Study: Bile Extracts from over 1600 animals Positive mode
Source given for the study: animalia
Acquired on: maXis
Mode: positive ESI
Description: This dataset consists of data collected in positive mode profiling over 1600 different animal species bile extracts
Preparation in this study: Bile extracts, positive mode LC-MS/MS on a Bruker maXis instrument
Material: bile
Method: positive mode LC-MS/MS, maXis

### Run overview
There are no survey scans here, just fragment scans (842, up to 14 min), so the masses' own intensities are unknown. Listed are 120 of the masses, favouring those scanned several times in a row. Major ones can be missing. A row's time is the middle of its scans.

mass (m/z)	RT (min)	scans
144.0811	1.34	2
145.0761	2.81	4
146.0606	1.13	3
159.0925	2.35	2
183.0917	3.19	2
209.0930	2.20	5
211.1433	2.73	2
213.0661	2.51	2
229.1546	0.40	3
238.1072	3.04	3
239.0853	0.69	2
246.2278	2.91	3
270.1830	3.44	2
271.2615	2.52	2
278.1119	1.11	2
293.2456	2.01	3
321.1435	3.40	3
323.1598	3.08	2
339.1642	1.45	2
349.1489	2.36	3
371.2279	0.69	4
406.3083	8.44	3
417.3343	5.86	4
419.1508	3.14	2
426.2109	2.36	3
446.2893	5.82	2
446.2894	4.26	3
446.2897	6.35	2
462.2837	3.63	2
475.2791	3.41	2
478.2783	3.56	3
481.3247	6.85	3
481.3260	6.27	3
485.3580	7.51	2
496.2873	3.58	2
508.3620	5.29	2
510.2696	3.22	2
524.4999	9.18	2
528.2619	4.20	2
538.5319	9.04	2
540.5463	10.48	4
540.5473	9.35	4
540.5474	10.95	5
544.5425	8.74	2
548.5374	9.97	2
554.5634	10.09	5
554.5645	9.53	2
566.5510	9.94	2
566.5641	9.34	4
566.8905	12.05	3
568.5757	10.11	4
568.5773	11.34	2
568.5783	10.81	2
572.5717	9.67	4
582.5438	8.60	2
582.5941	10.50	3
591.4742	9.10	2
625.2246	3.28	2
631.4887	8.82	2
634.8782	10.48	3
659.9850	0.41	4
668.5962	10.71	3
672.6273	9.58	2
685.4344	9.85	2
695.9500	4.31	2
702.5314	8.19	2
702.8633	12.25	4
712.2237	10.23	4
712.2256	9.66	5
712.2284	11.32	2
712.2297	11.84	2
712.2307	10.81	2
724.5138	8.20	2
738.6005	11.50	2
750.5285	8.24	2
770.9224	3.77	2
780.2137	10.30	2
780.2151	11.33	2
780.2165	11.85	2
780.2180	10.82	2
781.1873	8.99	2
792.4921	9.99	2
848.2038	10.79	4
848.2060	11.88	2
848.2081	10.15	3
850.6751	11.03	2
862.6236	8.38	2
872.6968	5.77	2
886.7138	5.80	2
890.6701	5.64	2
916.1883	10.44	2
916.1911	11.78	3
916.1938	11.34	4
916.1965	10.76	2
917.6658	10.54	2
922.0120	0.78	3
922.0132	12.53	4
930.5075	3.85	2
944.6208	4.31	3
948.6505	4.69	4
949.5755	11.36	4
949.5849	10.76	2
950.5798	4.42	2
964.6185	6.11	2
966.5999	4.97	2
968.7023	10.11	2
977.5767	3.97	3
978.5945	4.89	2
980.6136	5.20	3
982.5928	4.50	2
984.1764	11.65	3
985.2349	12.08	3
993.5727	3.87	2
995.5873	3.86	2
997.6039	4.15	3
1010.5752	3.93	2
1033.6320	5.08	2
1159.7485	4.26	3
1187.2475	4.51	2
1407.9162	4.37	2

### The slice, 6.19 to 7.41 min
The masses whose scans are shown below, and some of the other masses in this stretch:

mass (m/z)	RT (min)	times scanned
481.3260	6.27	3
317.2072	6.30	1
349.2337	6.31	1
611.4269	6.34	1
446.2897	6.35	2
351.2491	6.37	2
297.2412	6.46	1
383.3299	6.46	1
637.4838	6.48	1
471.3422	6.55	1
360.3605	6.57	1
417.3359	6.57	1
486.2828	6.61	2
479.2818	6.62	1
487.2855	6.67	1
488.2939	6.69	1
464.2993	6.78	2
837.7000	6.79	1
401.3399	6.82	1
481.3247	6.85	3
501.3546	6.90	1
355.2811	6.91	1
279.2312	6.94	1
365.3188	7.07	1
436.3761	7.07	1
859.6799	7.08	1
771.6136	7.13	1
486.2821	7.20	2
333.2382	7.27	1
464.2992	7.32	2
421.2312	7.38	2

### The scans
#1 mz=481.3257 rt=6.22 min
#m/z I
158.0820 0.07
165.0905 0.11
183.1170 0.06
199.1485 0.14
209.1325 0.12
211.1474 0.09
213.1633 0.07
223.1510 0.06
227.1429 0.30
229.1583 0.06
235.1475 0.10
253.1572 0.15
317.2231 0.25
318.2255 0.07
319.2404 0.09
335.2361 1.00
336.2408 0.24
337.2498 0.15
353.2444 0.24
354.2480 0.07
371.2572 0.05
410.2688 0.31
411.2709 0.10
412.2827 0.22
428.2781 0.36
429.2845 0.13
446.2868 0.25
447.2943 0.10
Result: Likely formula C26H41NO6 ([M+NH4]+, ion C26H45N2O6+). (p = 0.97). Class: Steroids and steroid derivatives.
Structure candidates for C26H41NO6 [M+NH4]+, most likely first:
  0.19 7-oxo-glycodeoxycholate, CC(CCC(=O)NCC(=O)O)C1CCC2C3C(=O)CC4CC(O)CCC4(C)C3CC(O)C12C
  0.81 something else
Fragment ions:
  158.0820: C7H12NO3+
  165.0905: C10H13O2+
  183.1170: C14H15+
  199.1485: C15H19+
  209.1325: C16H17+
  211.1474: C16H19+
  213.1633: C16H21+
  227.1429: C16H19O+
  229.1583: C16H21O+
  235.1475: C18H19+
  253.1572: C18H21O+
  335.2361: C24H31O+
  410.2688: C26H36NO3+
  428.2781: C26H38NO4+ loss of 2 H2O + NH3
  446.2868: C26H40NO5+ loss of H2O + NH3

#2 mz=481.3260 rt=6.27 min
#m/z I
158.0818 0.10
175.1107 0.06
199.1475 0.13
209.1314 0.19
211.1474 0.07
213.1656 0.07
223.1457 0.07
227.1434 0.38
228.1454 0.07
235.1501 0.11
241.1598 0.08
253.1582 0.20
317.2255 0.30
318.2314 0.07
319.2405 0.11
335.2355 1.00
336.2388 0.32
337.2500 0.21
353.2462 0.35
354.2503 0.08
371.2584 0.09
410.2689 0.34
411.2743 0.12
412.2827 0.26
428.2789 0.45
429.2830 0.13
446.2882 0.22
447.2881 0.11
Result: Likely formula C26H41NO6 ([M+NH4]+, ion C26H45N2O6+). (p = 0.97).
Structure candidates for C26H41NO6 [M+NH4]+, most likely first:
  0.19 7-oxo-glycodeoxycholate, CC(CCC(=O)NCC(=O)O)C1CCC2C3C(=O)CC4CC(O)CCC4(C)C3CC(O)C12C
  0.81 something else
Fragment ions:
  158.0818: C7H12NO3+
  175.1107: C12H15O+
  199.1475: C15H19+
  209.1314: C16H17+
  211.1474: C16H19+
  213.1656: C16H21+
  227.1434: C16H19O+
  235.1501: C18H19+
  241.1598: C17H21O+
  253.1582: C18H21O+
  317.2255: C24H29+
  371.2584: C24H35O3+
  410.2689: C26H36NO3+
  428.2789: C26H38NO4+ loss of 2 H2O + NH3
  446.2882: C26H40NO5+ loss of H2O + NH3
  447.2881: C25H39N2O5+

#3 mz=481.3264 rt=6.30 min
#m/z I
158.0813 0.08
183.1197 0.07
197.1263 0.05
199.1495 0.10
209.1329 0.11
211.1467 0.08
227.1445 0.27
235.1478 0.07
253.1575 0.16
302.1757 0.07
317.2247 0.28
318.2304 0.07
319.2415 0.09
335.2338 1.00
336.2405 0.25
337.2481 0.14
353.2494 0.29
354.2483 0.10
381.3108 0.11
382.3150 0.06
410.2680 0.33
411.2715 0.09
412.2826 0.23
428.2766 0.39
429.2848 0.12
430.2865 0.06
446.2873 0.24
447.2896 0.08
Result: Likely formula C26H41NO6 ([M+NH4]+, ion C26H45N2O6+). (p = 0.97).
Structure candidates for C26H41NO6 [M+NH4]+, most likely first:
  0.19 7-oxo-glycodeoxycholate, CC(CCC(=O)NCC(=O)O)C1CCC2C3C(=O)CC4CC(O)CCC4(C)C3CC(O)C12C
  0.81 something else
Fragment ions:
  158.0813: C7H12NO3+
  197.1263: C10H17N2O2+
  199.1495: C15H19+
  209.1329: C16H17+
  211.1467: C16H19+
  227.1445: C16H19O+
  235.1478: C18H19+
  253.1575: C18H21O+
  319.2415: C24H31+
  337.2481: C19H33N2O3+
  353.2494: C24H33O2+
  381.3108: C22H41N2O3+
  410.2680: C26H36NO3+
  428.2766: C26H38NO4+ loss of 2 H2O + NH3
  446.2873: C26H40NO5+ loss of H2O + NH3

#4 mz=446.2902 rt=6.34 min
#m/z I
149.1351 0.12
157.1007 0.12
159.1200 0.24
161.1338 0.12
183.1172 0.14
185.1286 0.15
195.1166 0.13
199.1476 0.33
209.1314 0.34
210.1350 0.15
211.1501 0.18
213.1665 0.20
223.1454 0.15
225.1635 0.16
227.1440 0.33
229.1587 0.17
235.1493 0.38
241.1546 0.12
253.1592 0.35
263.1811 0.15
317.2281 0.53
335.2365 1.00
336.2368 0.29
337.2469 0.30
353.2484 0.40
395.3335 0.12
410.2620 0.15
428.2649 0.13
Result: Elutes with scan 1, and the two masses fit one molecule, C26H41NO6, as [M+NH4]+ there and [M+H-H2O]+ here. The ion is then C26H40NO5+.
Fragment ions:
  157.1007: C12H13+
  161.1338: C12H17+
  183.1172: C14H15+
  195.1166: C15H15+
  199.1476: C15H19+
  209.1314: C16H17+
  225.1635: C17H21+
  227.1440: C16H19O+
  229.1587: C16H21O+
  235.1493: C18H19+
  253.1592: C18H21O+
  317.2281: C24H29+
  335.2365: C24H31O+
  353.2484: C24H33O2+ loss of C2H7NO3

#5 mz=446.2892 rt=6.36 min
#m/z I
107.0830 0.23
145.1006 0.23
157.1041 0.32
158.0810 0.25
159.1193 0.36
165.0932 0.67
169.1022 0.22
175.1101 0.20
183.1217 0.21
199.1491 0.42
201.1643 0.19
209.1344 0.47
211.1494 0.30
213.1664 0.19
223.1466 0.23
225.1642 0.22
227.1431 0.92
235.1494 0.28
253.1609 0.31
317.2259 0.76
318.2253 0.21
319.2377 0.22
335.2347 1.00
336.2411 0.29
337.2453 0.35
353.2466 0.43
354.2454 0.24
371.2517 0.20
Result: Elutes with scan 1, and together they fit one molecule, C26H41NO6, as [M+NH4]+ there and [M+H-H2O]+ here. So this ion is probably C26H40NO5+.
Fragment ions:
  145.1006: C11H13+
  158.0810: C7H12NO3+
  169.1022: C13H13+
  175.1101: C12H15O+
  199.1491: C15H19+
  201.1643: C15H21+
  211.1494: C16H19+
  223.1466: C17H19+
  225.1642: C17H21+
  227.1431: C16H19O+
  235.1494: C18H19+
  253.1609: C18H21O+
  317.2259: C24H29+
  318.2253: C16H32NO5+
  335.2347: C24H31O+
  353.2466: C24H33O2+ loss of C2H7NO3
  354.2454: C23H32NO2+ loss of C3H8O3

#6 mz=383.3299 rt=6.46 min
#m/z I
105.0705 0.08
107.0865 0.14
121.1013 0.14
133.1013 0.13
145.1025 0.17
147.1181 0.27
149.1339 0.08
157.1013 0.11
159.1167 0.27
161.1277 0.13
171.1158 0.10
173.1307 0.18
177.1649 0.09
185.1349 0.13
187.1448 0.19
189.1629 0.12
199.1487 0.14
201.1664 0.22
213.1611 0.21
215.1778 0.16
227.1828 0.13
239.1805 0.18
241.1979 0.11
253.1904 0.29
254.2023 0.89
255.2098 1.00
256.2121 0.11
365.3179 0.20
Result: Ion formula C27H43O+; adduct and structure open. (p = 1.00).
Fragment ions:
  105.0705: C8H9+
  107.0865: C8H11+
  121.1013: C9H13+
  133.1013: C10H13+
  145.1025: C11H13+
  147.1181: C11H15+
  157.1013: C12H13+
  159.1167: C12H15+
  171.1158: C13H15+
  173.1307: C13H17+
  177.1649: C13H21+
  189.1629: C14H21+
  199.1487: C15H19+
  215.1778: C16H23+
  239.1805: C18H23+
  255.2098: C19H27+
  365.3179: C27H41+ loss of H2O

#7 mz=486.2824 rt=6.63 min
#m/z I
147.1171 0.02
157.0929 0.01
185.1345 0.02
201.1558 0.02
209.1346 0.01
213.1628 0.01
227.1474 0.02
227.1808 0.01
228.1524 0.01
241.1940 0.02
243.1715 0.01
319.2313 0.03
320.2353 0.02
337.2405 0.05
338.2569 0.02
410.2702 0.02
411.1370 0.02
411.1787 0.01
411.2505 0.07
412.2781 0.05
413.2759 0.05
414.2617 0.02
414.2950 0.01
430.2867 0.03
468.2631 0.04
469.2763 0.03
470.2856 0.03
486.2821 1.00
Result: Neutral losses: C2H5NO2 to 411.2505. By mass alone: 147.1171 C11H15+.

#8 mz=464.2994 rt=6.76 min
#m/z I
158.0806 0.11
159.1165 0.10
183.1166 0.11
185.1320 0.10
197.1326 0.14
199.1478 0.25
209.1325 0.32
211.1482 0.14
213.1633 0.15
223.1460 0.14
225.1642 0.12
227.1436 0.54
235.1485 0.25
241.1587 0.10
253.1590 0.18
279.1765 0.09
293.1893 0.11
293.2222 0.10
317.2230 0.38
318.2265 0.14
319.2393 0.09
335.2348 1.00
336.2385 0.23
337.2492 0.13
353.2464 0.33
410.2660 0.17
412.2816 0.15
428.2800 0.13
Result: Likely formula C26H41NO6 ([M+H]+, ion C26H42NO6+). (p = 0.93).
Structure candidates for C26H41NO6 [M+H]+, most likely first:
  0.49 7-oxo-glycodeoxycholate, CC(CCC(=O)NCC(=O)O)C1CCC2C3C(=O)CC4CC(O)CCC4(C)C3CC(O)C12C
  0.51 something else
Fragment ions:
  158.0806: C7H12NO3+
  159.1165: C12H15+
  183.1166: C14H15+
  185.1320: C14H17+
  197.1326: C15H17+
  199.1478: C15H19+
  209.1325: C16H17+
  211.1482: C16H19+
  213.1633: C16H21+
  223.1460: C17H19+
  225.1642: C17H21+
  227.1436: C16H19O+
  235.1485: C18H19+
  241.1587: C17H21O+
  253.1590: C18H21O+
  317.2230: C24H29+
  319.2393: C24H31+
  335.2348: C24H31O+
  337.2492: C24H33O+
  353.2464: C24H33O2+
  428.2800: C26H38NO4+ loss of 2 H2O

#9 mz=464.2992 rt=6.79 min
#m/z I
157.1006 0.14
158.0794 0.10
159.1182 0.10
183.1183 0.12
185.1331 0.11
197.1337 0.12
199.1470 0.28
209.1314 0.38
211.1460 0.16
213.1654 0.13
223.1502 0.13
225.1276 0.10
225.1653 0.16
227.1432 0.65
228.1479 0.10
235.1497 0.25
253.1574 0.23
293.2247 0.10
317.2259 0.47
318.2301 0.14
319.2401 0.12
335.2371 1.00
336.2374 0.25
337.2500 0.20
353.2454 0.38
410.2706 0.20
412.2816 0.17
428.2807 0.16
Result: Likely formula C26H41NO6 ([M+H]+, ion C26H42NO6+). (p = 0.93). Class: Steroids and steroid derivatives.
Structure candidates for C26H41NO6 [M+H]+, most likely first:
  0.49 7-oxo-glycodeoxycholate, CC(CCC(=O)NCC(=O)O)C1CCC2C3C(=O)CC4CC(O)CCC4(C)C3CC(O)C12C
  0.51 something else
Fragment ions:
  157.1006: C12H13+
  158.0794: C7H12NO3+
  159.1182: C12H15+
  183.1183: C14H15+
  185.1331: C14H17+
  197.1337: C15H17+
  199.1470: C15H19+
  209.1314: C16H17+
  211.1460: C16H19+
  213.1654: C16H21+
  225.1276: C16H17O+
  225.1653: C17H21+
  227.1432: C16H19O+
  235.1497: C18H19+
  253.1574: C18H21O+
  317.2259: C24H29+
  319.2401: C24H31+
  335.2371: C24H31O+
  336.2374: C16H34NO6+
  337.2500: C24H33O+
  353.2454: C24H33O2+
  410.2706: C26H36NO3+ loss of 3 H2O
  428.2807: C26H38NO4+ loss of 2 H2O

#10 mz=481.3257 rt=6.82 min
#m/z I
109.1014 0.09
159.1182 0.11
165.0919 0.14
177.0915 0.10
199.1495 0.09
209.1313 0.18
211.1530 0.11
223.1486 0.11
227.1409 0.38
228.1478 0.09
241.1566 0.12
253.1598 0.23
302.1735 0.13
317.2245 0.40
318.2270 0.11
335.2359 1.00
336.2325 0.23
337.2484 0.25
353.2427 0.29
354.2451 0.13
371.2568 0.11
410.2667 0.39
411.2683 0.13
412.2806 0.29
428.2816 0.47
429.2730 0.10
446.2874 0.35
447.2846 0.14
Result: Likely formula C26H41NO6 ([M+NH4]+, ion C26H45N2O6+). (p = 0.95).
Structure candidates for C26H41NO6 [M+NH4]+, most likely first:
  0.16 7-oxo-glycodeoxycholate, CC(CCC(=O)NCC(=O)O)C1CCC2C3C(=O)CC4CC(O)CCC4(C)C3CC(O)C12C
  0.84 something else
Fragment ions:
  109.1014: C8H13+
  159.1182: C12H15+
  165.0919: C10H13O2+
  177.0915: C11H13O2+
  199.1495: C15H19+
  209.1313: C16H17+
  223.1486: C17H19+
  253.1598: C18H21O+
  336.2325: C23H30NO+
  337.2484: C19H33N2O3+
  353.2427: C19H33N2O4+
  410.2667: C26H36NO3+
  428.2816: C26H38NO4+ loss of 2 H2O + NH3
  429.2730: C25H37N2O4+
  446.2874: C26H40NO5+ loss of H2O + NH3
  447.2846: C25H39N2O5+

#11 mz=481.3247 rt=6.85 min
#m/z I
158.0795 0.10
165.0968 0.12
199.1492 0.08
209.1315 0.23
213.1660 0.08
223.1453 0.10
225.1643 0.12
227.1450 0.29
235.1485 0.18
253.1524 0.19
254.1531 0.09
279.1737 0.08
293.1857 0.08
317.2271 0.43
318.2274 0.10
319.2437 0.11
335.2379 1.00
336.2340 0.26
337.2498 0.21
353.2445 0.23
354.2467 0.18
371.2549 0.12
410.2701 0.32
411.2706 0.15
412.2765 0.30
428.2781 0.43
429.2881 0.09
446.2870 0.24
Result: Likely formula C26H41NO6 ([M+NH4]+, ion C26H45N2O6+). (p = 0.95).
Structure candidates for C26H41NO6 [M+NH4]+, most likely first:
  0.16 7-oxo-glycodeoxycholate, CC(CCC(=O)NCC(=O)O)C1CCC2C3C(=O)CC4CC(O)CCC4(C)C3CC(O)C12C
  0.84 something else
Fragment ions:
  158.0795: C7H12NO3+
  199.1492: C15H19+
  209.1315: C16H17+
  223.1453: C12H19N2O2+
  225.1643: C17H21+
  227.1450: C16H19O+
  235.1485: C18H19+
  253.1524: C13H21N2O3+
  293.1857: C16H25N2O3+
  317.2271: C24H29+
  319.2437: C24H31+
  335.2379: C24H31O+
  336.2340: C23H30NO+
  410.2701: C26H36NO3+
  428.2781: C26H38NO4+ loss of 2 H2O + NH3
  446.2870: C26H40NO5+ loss of H2O + NH3

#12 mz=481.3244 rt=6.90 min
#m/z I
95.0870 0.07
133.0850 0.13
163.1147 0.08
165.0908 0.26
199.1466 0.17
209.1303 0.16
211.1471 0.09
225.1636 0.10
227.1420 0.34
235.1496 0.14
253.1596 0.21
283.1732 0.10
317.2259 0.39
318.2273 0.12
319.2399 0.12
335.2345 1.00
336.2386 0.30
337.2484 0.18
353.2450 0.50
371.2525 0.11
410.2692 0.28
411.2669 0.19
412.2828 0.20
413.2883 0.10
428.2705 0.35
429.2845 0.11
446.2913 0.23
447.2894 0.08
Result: Tentatively 7-oxo-glycodeoxycholate, CC(CCC(=O)NCC(=O)O)C1CCC2C3C(=O)CC4CC(O)CCC4(C)C3CC(O)C12C or a related isomer (C26H41NO6, [M+NH4]+). (p = 0.50).
Structure candidates for C26H41NO6 [M+NH4]+, most likely first:
  0.36 7-oxo-glycodeoxycholate, CC(CCC(=O)NCC(=O)O)C1CCC2C3C(=O)CC4CC(O)CCC4(C)C3CC(O)C12C
  0.64 something else
Fragment ions:
  95.0870: C7H11+
  165.0908: C10H13O2+
  199.1466: C15H19+
  211.1471: C16H19+
  225.1636: C17H21+
  227.1420: C16H19O+
  235.1496: C18H19+
  253.1596: C18H21O+
  317.2259: C24H29+
  337.2484: C19H33N2O3+
  371.2525: C19H35N2O5+
  410.2692: C26H36NO3+
  411.2669: C25H35N2O3+
  446.2913: C26H40NO5+ loss of H2O + NH3

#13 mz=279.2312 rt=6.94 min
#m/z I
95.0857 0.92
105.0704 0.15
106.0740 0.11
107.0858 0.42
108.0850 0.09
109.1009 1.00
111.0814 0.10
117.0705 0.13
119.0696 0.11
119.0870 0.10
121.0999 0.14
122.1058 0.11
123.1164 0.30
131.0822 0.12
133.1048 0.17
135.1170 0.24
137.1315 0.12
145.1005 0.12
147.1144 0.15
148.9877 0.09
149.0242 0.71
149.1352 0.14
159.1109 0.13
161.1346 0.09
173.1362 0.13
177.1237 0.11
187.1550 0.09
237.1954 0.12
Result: Ion formula C18H31O2+; adduct and structure open. (p = 0.99).
Fragment ions:
  95.0857: C7H11+
  105.0704: C8H9+
  107.0858: C8H11+
  109.1009: C8H13+
  111.0814: C7H11O+
  117.0705: C9H9+
  121.0999: C9H13+
  123.1164: C9H15+
  135.1170: C10H15+
  137.1315: C10H17+
  145.1005: C11H13+

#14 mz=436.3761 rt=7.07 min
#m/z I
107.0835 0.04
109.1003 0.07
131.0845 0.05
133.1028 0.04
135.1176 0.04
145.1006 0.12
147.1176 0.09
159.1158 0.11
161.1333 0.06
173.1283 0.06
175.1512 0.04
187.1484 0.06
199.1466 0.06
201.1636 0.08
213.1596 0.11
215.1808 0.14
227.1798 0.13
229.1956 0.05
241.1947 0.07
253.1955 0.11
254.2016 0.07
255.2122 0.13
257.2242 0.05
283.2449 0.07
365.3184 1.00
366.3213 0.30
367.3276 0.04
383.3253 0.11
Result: Ion formula C27H50NO3+; adduct and structure open. (p = 0.93).
Structure candidates for C27H46O3 [M+NH4]+, most likely first:
  0.29 CC(C)=CCCC(C)C1CCC2C3C(O)CC4CC(O)CCC4(C)C3CC(O)C12C
  0.12 7alpha,25-dihydroxycholesterol, CC(CCCC(C)(C)O)C1CCC2C3C(O)C=C4CC(O)CCC4(C)C3CCC12C
  0.59 something else
Fragment ions:
  109.1003: C8H13+
  131.0845: C10H11+
  135.1176: C10H15+
  145.1006: C11H13+
  147.1176: C11H15+
  159.1158: C12H15+
  161.1333: C12H17+
  187.1484: C14H19+
  199.1466: C15H19+
  201.1636: C15H21+
  215.1808: C16H23+
  227.1798: C17H23+
  229.1956: C17H25+
  365.3184: C27H41+

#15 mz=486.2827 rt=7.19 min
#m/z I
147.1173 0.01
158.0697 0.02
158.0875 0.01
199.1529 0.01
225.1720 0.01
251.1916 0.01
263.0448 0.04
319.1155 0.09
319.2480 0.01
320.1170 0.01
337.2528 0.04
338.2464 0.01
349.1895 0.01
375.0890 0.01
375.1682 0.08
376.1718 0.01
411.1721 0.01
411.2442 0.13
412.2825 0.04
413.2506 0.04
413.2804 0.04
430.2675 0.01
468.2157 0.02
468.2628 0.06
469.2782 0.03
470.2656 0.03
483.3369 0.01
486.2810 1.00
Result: Neutral losses: C2H2O3 to 412.2825. By mass alone: 147.1173 C11H15+.

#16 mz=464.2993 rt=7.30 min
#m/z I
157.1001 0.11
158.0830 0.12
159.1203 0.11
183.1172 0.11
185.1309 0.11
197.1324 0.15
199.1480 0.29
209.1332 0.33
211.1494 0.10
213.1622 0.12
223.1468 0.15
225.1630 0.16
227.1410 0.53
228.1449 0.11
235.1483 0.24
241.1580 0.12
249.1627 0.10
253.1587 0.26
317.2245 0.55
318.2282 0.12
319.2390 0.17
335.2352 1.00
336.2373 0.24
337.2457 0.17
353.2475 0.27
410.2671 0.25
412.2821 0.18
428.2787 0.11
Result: Likely formula C26H41NO6 ([M+H]+, ion C26H42NO6+). (p = 0.93).
Structure candidates for C26H41NO6 [M+H]+, most likely first:
  0.49 7-oxo-glycodeoxycholate, CC(CCC(=O)NCC(=O)O)C1CCC2C3C(=O)CC4CC(O)CCC4(C)C3CC(O)C12C
  0.51 something else
Fragment ions:
  157.1001: C12H13+
  183.1172: C14H15+
  185.1309: C14H17+
  197.1324: C15H17+
  199.1480: C15H19+
  209.1332: C16H17+
  211.1494: C16H19+
  213.1622: C16H21+
  223.1468: C17H19+
  225.1630: C17H21+
  227.1410: C16H19O+
  235.1483: C18H19+
  241.1580: C17H21O+
  249.1627: C19H21+
  253.1587: C18H21O+
  317.2245: C24H29+
  319.2390: C24H31+
  335.2352: C24H31O+
  353.2475: C24H33O2+
  410.2671: C26H36NO3+ loss of 3 H2O
  428.2787: C26H38NO4+ loss of 2 H2O

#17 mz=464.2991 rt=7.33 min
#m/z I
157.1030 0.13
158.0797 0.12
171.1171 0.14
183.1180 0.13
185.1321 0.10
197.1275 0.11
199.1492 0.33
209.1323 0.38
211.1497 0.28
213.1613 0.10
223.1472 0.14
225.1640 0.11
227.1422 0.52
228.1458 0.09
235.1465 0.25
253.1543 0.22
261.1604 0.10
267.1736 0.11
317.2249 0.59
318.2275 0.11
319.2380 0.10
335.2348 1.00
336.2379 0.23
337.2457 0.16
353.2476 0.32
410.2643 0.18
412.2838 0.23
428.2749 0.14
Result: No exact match. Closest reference: glycocholic acid, CC(CCC(=O)NCC(=O)O)C1CCC2C3C(O)CC4CC(O)CCC4(C)C3CC(O)C12C ([M+H]+ 466.3163), shifted by -2.0157 (-H2). Ion C26H42NO6+, neutral C26H41NO6. The link is tentative.
Fragment ions:
  158.0797: C7H12NO3+
  171.1171: C13H15+
  183.1180: C14H15+
  185.1321: C14H17+
  199.1492: C15H19+
  209.1323: C16H17+
  211.1497: C16H19+
  223.1472: C17H19+
  225.1640: C17H21+
  227.1422: C16H19O+
  235.1465: C18H19+
  317.2249: C24H29+
  335.2348: C24H31O+
  353.2476: C24H33O2+
  428.2749: C26H38NO4+ loss of 2 H2O

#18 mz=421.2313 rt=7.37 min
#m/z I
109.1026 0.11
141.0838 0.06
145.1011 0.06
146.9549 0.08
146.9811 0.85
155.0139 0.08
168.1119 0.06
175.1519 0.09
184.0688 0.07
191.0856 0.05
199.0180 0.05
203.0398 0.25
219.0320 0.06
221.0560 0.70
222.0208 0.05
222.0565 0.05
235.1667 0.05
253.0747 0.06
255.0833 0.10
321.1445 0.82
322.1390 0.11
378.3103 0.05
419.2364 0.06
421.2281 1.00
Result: Likely formula C18H39O7P ([M+Na]+, ion C18H39NaO7P+). (p = 0.96).
Structure candidates for C18H39O7P [M+Na]+, most likely first:
  0.17 Tri(butoxyethyl)phosphate, CCCCOCCOP(=O)(OCCOCCCC)OCCOCCCC
  0.83 something else
Fragment ions:
  109.1026: C8H13+
  145.1011: C11H13+
  146.9811: C2H5NaO4P+
  321.1445: C12H27NaO6P+
  421.2281: C18H39NaO7P+ precursor

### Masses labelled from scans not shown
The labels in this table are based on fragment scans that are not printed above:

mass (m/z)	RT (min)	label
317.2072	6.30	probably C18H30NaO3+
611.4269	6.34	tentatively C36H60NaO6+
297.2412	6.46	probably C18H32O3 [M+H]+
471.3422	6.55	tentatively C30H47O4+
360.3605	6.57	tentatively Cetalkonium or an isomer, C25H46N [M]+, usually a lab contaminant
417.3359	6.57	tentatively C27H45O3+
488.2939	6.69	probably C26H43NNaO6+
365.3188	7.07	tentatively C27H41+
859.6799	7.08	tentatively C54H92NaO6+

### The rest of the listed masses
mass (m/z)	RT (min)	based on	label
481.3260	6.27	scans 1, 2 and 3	probably C26H41NO6 [M+NH4]+
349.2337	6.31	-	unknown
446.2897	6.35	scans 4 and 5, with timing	probably [M+H-H2O]+ of the molecule that gives 481.3260 (C26H41NO6)
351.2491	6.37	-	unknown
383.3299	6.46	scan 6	C27H43O+
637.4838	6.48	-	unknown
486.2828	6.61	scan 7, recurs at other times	unknown (perhaps background, or a peak's tail)
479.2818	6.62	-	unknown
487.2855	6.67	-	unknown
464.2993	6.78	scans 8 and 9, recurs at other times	probably C26H41NO6 [M+H]+ (perhaps background, or a peak's tail)
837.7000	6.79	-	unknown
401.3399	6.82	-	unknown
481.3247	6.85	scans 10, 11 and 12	tentatively 7-oxo-glycodeoxycholate or an isomer, C26H41NO6 [M+NH4]+
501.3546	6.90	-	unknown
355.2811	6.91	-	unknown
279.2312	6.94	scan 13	C18H31O2+
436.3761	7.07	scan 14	C27H50NO3+
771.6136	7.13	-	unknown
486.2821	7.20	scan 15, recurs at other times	unknown (perhaps background, or a peak's tail)
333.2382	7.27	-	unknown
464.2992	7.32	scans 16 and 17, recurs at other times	probably C26H41NO6 [M+H]+ (perhaps background, or a peak's tail)
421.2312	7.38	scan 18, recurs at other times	probably C18H39O7P [M+Na]+ (perhaps background, or a peak's tail)

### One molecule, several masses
- At 6.27 min, 2 masses probably come from one molecule, C26H41NO6: 481.3260 [M+NH4]+ and 446.2897 [M+H-H2O]+.